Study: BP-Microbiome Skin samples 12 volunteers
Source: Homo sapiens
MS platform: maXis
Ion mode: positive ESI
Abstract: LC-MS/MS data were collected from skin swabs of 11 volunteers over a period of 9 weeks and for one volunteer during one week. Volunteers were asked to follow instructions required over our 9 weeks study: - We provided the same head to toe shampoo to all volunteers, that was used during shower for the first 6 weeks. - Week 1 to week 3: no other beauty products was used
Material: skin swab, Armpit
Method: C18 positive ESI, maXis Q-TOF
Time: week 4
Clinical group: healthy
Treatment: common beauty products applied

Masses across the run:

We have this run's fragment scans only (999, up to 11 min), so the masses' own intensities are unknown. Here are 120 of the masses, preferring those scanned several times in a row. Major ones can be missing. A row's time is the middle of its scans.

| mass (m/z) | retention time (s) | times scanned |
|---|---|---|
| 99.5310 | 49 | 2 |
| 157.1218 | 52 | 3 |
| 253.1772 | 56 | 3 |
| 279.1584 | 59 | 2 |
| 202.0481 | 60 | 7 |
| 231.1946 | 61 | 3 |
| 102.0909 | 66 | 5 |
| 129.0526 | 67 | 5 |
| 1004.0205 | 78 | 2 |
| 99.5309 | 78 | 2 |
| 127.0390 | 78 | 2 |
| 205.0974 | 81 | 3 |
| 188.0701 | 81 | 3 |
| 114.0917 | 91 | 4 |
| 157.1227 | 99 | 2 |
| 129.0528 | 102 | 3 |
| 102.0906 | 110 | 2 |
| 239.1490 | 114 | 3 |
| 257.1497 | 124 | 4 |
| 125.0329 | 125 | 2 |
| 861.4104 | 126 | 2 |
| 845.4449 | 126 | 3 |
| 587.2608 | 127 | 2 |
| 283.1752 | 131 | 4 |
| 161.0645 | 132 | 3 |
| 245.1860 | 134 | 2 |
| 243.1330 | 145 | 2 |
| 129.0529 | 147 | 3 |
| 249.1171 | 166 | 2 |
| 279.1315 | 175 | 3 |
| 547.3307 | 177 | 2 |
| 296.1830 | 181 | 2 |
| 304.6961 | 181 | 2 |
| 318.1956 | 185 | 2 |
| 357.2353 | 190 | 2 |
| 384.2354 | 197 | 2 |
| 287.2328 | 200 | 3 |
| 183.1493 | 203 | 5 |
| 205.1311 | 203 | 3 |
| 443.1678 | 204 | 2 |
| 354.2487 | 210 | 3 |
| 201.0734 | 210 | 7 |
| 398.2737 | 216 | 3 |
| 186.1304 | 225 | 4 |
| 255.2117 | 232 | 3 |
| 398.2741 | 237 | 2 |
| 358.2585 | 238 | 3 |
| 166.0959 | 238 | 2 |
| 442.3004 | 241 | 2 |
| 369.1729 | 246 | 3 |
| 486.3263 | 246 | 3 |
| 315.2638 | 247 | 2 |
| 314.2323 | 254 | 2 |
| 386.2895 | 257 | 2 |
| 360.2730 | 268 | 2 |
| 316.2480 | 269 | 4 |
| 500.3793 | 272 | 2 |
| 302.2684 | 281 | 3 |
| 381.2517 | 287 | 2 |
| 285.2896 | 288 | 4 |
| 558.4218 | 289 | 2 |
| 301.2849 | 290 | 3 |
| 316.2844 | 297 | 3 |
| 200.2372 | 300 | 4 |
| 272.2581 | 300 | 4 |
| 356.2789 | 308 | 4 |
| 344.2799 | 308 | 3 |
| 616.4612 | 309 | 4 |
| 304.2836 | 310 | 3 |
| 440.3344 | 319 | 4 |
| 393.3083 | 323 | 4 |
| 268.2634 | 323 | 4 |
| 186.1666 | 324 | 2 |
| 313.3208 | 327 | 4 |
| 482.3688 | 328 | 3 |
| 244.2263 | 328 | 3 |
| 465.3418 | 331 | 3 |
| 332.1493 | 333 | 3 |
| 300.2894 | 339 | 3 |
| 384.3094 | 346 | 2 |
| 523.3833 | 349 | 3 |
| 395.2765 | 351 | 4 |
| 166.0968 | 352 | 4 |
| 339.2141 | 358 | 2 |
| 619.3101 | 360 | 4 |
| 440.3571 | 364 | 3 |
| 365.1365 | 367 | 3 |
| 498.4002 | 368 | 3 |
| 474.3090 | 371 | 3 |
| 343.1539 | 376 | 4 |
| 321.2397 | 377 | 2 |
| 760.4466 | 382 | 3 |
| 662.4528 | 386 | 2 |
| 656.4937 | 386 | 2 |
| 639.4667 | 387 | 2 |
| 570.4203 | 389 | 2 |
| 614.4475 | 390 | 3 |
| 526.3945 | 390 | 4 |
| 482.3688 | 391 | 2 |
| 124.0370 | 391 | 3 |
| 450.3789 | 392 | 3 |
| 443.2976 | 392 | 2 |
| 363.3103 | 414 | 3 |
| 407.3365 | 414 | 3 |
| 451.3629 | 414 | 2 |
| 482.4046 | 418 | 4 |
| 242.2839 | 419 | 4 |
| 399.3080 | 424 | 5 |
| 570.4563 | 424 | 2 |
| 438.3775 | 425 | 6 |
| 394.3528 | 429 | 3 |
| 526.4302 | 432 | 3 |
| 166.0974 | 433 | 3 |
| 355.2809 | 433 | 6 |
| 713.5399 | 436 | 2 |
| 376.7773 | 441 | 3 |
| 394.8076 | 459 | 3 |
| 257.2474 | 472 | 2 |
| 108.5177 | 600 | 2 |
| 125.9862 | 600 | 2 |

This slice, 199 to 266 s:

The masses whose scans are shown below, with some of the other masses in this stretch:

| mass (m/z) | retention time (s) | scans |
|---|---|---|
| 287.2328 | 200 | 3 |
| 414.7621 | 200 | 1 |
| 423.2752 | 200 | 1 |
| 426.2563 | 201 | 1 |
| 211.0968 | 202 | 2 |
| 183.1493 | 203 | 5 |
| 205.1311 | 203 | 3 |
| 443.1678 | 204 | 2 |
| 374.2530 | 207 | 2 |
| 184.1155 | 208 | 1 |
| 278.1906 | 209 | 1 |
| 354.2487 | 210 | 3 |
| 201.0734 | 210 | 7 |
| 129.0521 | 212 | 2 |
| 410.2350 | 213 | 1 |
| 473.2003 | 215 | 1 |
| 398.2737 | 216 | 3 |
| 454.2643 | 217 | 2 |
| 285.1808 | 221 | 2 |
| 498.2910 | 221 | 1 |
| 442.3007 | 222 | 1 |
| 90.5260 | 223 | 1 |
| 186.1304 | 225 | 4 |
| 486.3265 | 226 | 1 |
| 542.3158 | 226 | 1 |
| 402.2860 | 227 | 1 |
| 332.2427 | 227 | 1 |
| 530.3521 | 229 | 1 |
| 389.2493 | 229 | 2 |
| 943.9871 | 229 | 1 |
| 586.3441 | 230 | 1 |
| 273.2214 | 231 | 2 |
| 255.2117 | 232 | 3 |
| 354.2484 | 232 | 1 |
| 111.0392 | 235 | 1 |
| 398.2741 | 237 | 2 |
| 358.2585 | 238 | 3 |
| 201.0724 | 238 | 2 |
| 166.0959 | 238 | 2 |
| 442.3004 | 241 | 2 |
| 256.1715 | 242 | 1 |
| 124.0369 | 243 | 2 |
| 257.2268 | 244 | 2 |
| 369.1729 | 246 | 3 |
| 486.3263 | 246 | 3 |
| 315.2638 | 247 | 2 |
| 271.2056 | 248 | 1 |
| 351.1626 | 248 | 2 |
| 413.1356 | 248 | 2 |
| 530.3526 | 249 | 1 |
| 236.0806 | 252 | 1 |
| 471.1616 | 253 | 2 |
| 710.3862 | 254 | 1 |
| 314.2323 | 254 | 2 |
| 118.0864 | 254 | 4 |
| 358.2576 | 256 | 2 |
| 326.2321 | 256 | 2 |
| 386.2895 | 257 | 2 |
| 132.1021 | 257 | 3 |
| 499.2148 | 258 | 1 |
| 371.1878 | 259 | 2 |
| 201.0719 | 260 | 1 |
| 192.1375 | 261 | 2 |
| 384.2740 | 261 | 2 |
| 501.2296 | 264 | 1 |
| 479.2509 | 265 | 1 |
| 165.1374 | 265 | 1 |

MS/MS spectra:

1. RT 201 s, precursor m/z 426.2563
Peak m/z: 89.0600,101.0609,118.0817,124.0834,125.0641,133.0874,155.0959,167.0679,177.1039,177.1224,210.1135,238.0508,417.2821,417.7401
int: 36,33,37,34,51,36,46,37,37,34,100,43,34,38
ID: Fragments with one fitting formula: 101.0609 C5H9O2+, 89.0600 C4H9O2+. Possible markers: 89.0600 (polyethylene glycol unit). Formula: undetermined. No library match.

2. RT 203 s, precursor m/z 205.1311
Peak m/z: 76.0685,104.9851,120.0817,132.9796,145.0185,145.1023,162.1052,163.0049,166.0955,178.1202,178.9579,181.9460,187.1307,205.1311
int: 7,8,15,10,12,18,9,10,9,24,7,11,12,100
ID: Ion formula probably C10H18N2NaO+. A better scan would help confirm this.

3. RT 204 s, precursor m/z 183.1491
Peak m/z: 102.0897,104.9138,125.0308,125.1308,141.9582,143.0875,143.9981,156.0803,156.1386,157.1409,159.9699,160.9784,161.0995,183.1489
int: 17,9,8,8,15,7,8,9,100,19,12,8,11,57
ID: Ion C10H19N2O+, likely [M+H]+ of C10H18N2O; structure open. A better scan would help confirm this. Confidence 0.92.
Peaks:
183.1489 precursor
156.1386 C9H18NO+

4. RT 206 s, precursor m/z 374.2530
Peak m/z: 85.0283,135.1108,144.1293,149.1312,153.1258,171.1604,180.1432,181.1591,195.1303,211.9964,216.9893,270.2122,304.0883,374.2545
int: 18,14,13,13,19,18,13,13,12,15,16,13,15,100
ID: Level 3: CAR 12:1;O2 | C19H35NO6 | [M+H]+.
Peaks:
374.2545 precursor
181.1591 C12H21O+
153.1258 C10H17O+
149.1312 C11H17+
85.0283 C4H5O2+

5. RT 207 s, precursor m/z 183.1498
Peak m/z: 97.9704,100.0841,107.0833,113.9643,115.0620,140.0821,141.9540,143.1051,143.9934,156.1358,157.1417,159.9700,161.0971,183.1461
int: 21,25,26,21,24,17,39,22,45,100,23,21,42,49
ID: The ion is C10H19N2O+. A better scan would help confirm this. Some main peaks are unassigned, so the spectrum may be mixed.

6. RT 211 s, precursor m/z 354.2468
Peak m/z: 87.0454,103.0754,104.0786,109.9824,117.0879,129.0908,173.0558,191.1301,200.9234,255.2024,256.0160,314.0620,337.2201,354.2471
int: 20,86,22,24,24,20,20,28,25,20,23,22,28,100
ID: Mass differences fit NH3 to 337.2201. Fragments with one fitting formula: 87.0454 C4H7O2+. Formula candidates: C20H36NO2S+ 0.26; C16H36NO7+ 0.18. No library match.

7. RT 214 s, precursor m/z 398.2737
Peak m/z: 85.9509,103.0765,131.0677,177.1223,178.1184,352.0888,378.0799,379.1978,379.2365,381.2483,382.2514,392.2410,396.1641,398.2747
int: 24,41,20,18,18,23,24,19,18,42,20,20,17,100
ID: Mass differences fit NH3 to 381.2483. Fragments with one fitting formula: 103.0765 C5H11O2+. Formula: undetermined. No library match.

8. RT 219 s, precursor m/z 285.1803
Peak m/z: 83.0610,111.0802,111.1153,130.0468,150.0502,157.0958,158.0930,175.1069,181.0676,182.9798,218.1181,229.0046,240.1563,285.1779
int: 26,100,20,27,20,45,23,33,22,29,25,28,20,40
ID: Ion C14H25N2O4+, likely [M+H]+ of C14H24N2O4; structure open. A better scan would help confirm this. Confidence 0.79.
Peaks:
285.1779 precursor
218.1181 C13H16NO2+
175.1069 C7H15N2O3+
157.0958 C7H13N2O2+
111.1153 C8H15+
111.0802 C7H11O+
83.0610 C4H7N2+

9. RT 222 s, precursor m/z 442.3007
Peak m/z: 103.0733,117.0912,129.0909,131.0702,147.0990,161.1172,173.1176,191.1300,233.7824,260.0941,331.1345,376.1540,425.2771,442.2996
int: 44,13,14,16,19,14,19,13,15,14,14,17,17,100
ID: Ion formula probably C20H44NO9+. The call may need more than this one scan. Some main peaks are unassigned, so the spectrum may be mixed.

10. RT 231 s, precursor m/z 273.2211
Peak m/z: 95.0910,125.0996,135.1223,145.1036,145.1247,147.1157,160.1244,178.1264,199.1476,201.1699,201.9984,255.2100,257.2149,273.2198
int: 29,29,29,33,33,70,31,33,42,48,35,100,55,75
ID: Ion formula probably C19H29O+. Some main peaks are unassigned, so the spectrum may be mixed.

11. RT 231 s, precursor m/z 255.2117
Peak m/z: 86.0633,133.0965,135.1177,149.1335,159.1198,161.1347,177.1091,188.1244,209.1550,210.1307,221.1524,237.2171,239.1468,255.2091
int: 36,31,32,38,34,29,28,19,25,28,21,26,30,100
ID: Fragments with one fitting formula: 149.1335 C11H17+, 135.1177 C10H15+. Formula: undetermined. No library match.

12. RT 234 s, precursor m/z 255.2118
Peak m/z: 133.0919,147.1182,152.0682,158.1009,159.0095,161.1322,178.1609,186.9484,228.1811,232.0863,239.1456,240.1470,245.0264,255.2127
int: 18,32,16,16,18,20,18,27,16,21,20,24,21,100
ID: Ion formula probably C19H27+. This ion alone may not settle the call. Some main peaks are unassigned, so the spectrum may be mixed.

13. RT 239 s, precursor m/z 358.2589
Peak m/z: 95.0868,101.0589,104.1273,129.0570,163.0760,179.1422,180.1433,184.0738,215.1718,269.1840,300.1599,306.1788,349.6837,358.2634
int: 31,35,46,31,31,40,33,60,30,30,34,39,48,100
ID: Fragments with one fitting formula: 95.0868 C7H11+. Formula: undetermined. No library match.

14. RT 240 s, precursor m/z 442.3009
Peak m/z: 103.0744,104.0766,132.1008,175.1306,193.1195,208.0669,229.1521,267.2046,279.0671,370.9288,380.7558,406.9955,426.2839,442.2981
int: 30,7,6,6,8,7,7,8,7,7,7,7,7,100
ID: Formula: undetermined. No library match.

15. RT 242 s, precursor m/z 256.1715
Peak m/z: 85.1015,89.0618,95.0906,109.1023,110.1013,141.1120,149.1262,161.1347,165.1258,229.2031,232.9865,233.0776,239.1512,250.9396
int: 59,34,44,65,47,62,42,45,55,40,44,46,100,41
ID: Fragments with one fitting formula: 109.1023 C8H13+, 85.1015 C6H13+. Formula: undetermined. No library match.

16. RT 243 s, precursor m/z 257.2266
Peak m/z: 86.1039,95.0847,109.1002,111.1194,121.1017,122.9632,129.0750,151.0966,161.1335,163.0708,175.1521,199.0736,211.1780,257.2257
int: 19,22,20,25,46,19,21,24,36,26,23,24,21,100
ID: Ion formula probably C19H29+. Some main peaks are unassigned, so the spectrum may be mixed.

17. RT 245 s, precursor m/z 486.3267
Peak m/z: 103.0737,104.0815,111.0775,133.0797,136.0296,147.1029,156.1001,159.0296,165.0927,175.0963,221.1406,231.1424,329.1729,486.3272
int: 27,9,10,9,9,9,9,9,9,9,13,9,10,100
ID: Ion formula probably C22H48NO10+. The call may need more than this one scan.

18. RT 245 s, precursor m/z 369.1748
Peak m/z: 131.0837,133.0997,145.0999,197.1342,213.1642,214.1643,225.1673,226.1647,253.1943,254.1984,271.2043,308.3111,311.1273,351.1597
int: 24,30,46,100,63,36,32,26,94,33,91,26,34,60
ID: Ion C19H29O5S+, likely [M+H]+ of C19H28O5S; structure open. Some main peaks are unassigned, so the spectrum may be mixed.

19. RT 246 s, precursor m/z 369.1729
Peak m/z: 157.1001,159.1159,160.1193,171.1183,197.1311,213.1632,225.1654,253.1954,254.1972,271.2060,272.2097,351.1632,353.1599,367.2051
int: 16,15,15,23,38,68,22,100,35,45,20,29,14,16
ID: Ion C19H29O5S+, likely [M+H]+ of C19H28O5S; structure open.

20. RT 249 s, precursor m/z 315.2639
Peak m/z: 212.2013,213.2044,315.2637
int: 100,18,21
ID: The ion is C17H35N2O3+. A better scan would help confirm this. Confidence 0.97.
Peaks:
315.2637 precursor
212.2013 C13H26NO+
Possible structures for C17H34N2O3 [M+H]+ (probability):
48% 2-[3-(decanoylamino)propyl-dimethylazaniumyl]acetate, CCCCCCCCCC(=O)NCCC[N+](C)(C)CC(=O)[O-]
52% other

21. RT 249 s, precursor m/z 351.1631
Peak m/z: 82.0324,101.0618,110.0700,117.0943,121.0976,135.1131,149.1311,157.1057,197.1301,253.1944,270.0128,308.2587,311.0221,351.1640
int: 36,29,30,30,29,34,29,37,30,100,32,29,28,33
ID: Comes out with scan 18, and together they fit one molecule, C19H28O5S, as [M+H]+ there and [M+H-H2O]+ here. The ion is then C19H27O4S+.

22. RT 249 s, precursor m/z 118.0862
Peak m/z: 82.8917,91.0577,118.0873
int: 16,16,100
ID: Ion formula probably C5H12NO2+. A better scan would help confirm this.

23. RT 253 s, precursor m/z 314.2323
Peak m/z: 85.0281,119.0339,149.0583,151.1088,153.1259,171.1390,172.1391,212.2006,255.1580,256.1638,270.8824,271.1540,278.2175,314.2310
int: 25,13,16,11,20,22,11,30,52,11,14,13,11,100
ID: Ion formula probably C17H32NO4+. Confidence 0.60. Class: Fatty Acyls.
Peaks:
314.2310 precursor
255.1580 C14H23O4+
212.2006 C13H26NO+
171.1390 C10H19O2+
153.1259 C10H17O+
149.0583 C9H9O2+
119.0339 C4H7O4+
85.0281 C4H5O2+

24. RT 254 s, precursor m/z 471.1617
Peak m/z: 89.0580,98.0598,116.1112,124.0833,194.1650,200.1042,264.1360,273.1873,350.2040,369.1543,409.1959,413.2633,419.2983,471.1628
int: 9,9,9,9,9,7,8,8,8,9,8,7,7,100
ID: Ion formula probably C20H32KO10+. This ion alone may not settle the call.

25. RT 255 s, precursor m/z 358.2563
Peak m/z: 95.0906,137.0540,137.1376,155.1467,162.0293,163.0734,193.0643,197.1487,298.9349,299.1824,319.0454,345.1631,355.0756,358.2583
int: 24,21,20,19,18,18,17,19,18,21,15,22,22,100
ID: Mass differences fit C3H9N to 299.1824. Formula: undetermined. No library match.

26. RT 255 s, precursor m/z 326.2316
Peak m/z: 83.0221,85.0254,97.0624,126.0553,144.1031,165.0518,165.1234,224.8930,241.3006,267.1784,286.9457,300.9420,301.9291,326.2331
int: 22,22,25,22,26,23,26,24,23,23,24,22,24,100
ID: Ion formula probably C18H32NO4+. Some main peaks are unassigned, so the spectrum may be mixed.

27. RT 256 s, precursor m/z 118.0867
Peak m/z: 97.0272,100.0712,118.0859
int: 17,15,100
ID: The ion is C5H12NO2+.

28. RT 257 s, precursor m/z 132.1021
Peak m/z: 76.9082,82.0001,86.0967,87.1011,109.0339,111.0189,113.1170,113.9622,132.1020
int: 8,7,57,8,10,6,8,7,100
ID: Ion C6H14NO2+, likely [M+H]+ of C6H13NO2; structure open. Confidence 0.92. Class: Carboxylic acids and derivatives. A better scan would help confirm this.
Peaks:
132.1020 precursor
86.0967 C5H12N+
Possible structures for C6H13NO2 [M+H]+ (probability):
19% Isoleucine, CCC(C)C(N)C(=O)O
5% Leucine, CC(C)CC(N)C(=O)O
76% other

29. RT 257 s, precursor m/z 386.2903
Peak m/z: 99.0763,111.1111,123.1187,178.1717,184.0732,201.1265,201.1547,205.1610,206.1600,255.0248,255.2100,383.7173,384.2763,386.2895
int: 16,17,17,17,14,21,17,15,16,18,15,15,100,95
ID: Formula candidates: C21H40NO5+ 0.29. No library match.

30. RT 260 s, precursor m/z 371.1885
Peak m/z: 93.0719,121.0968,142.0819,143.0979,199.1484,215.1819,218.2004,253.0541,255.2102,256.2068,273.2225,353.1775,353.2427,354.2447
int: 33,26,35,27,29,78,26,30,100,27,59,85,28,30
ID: Ion formula probably C19H31O5S+. Some main peaks are unassigned, so the spectrum may be mixed.

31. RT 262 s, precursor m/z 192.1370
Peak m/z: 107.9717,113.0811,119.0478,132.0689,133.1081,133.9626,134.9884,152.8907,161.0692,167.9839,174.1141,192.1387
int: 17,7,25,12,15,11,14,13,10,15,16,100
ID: The ion is C12H18NO+. A better scan would help confirm this.

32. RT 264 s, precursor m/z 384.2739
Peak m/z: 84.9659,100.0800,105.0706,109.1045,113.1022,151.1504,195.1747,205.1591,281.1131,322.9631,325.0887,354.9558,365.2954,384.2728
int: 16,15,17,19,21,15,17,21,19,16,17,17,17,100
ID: Ion formula probably C21H38NO5+. A better scan would help confirm this. Some main peaks are unassigned, so the spectrum may be mixed.

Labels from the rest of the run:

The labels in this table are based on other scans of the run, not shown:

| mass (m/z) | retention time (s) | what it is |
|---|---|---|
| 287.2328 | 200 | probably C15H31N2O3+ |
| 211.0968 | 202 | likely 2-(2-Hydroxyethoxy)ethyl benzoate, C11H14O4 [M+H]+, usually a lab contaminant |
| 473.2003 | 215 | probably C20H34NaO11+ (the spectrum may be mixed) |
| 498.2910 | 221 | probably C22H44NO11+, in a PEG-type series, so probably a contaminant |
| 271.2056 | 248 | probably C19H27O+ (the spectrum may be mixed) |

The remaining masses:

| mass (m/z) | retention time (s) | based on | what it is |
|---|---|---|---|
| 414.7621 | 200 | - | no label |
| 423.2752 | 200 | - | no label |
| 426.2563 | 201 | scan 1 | no label |
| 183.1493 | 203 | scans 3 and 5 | probably C10H18N2O [M+H]+ |
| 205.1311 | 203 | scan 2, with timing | probably [M+Na]+ of the molecule that gives 183.1493 (C10H18N2O) |
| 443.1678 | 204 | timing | probably [2M+Na]+ of the molecule that gives 211.0968 (likely 2-(2-Hydroxyethoxy)ethyl benzoate), usually a lab contaminant |
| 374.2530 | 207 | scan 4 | CAR 12:1;O2, C19H35NO6 [M+H]+ |
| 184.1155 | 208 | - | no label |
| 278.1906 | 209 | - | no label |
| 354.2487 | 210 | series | likely an ethoxylated polymer, one of a series with steps of C2H4O |
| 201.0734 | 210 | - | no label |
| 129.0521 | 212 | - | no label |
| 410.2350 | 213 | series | likely an ethoxylated polymer, one of a series with steps of C2H4O |
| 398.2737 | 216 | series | likely an ethoxylated polymer, one of a series with steps of C2H4O |
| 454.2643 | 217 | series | likely an ethoxylated polymer, one of a series with steps of C2H4O |
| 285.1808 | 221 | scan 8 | probably C14H24N2O4 [M+H]+ |
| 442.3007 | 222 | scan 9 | tentatively C20H44NO9+ (the spectrum may be mixed), in a PEG-type series, so probably a contaminant |
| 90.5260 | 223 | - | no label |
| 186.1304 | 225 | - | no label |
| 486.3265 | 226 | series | likely an ethoxylated polymer, one of a series with steps of C2H4O |
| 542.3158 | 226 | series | likely an ethoxylated polymer, one of a series with steps of C2H4O |
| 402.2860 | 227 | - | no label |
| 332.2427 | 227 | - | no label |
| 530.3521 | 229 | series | likely an ethoxylated polymer, one of a series with steps of C2H4O |
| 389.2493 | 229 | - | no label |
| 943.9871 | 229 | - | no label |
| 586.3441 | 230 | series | likely an ethoxylated polymer, one of a series with steps of C2H4O |
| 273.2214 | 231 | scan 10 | tentatively C19H29O+ (the spectrum may be mixed) |
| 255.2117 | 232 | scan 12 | tentatively C19H27+ (the spectrum may be mixed) |
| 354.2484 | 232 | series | likely an ethoxylated polymer, one of a series with steps of C2H4O |
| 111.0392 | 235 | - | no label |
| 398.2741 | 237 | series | likely an ethoxylated polymer, one of a series with steps of C2H4O |
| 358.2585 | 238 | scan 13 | no label |
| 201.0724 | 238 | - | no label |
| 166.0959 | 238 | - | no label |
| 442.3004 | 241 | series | likely an ethoxylated polymer, one of a series with steps of C2H4O |
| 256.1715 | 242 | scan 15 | no label |
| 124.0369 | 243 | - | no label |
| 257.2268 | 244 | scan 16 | tentatively C19H29+ (the spectrum may be mixed) |
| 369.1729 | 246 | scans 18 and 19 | probably C19H28O5S [M+H]+ (the spectrum may be mixed) |
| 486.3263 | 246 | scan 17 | tentatively C22H48NO10+, in a PEG-type series, so probably a contaminant |
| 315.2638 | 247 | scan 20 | probably C17H35N2O3+ |
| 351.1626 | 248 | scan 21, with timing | probably [M+H-H2O]+ of the molecule that gives 369.1729 (C19H28O5S) |
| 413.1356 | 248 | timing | probably [M+2Na-H]+ of the molecule that gives 369.1729 (C19H28O5S) |
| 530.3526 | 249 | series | likely an ethoxylated polymer, one of a series with steps of C2H4O |
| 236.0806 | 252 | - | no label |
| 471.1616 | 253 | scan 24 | tentatively C20H32KO10+ |
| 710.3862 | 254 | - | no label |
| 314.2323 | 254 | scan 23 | tentatively C17H32NO4+ |
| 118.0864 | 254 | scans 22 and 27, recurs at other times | tentatively C5H12NO2+ (perhaps background, or a peak's tail) |
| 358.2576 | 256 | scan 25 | no label |
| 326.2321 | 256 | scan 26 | tentatively C18H32NO4+ (the spectrum may be mixed) |
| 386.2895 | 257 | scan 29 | no label |
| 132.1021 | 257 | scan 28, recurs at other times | probably C6H13NO2 [M+H]+ (perhaps background, or a peak's tail) |
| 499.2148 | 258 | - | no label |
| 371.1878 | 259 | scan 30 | tentatively C19H31O5S+ (the spectrum may be mixed) |
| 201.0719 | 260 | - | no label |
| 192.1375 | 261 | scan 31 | probably C12H18NO+ |
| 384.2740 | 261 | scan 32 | tentatively C21H38NO5+ (the spectrum may be mixed) |
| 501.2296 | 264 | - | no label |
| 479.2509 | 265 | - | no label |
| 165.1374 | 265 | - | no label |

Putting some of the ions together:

- At 202 s, 2 masses probably come from one molecule, likely 2-(2-Hydroxyethoxy)ethyl benzoate (C11H14O4), usually a lab contaminant: 211.0968 [M+H]+ and 443.1678 [2M+Na]+.
- At 203 s, 2 masses probably come from one molecule, C10H18N2O: 183.1493 [M+H]+ and 205.1311 [M+Na]+.
- At 246 s, 3 masses probably come from one molecule, C19H28O5S: 369.1729 [M+H]+, 351.1626 [M+H-H2O]+ and 413.1356 [M+2Na-H]+.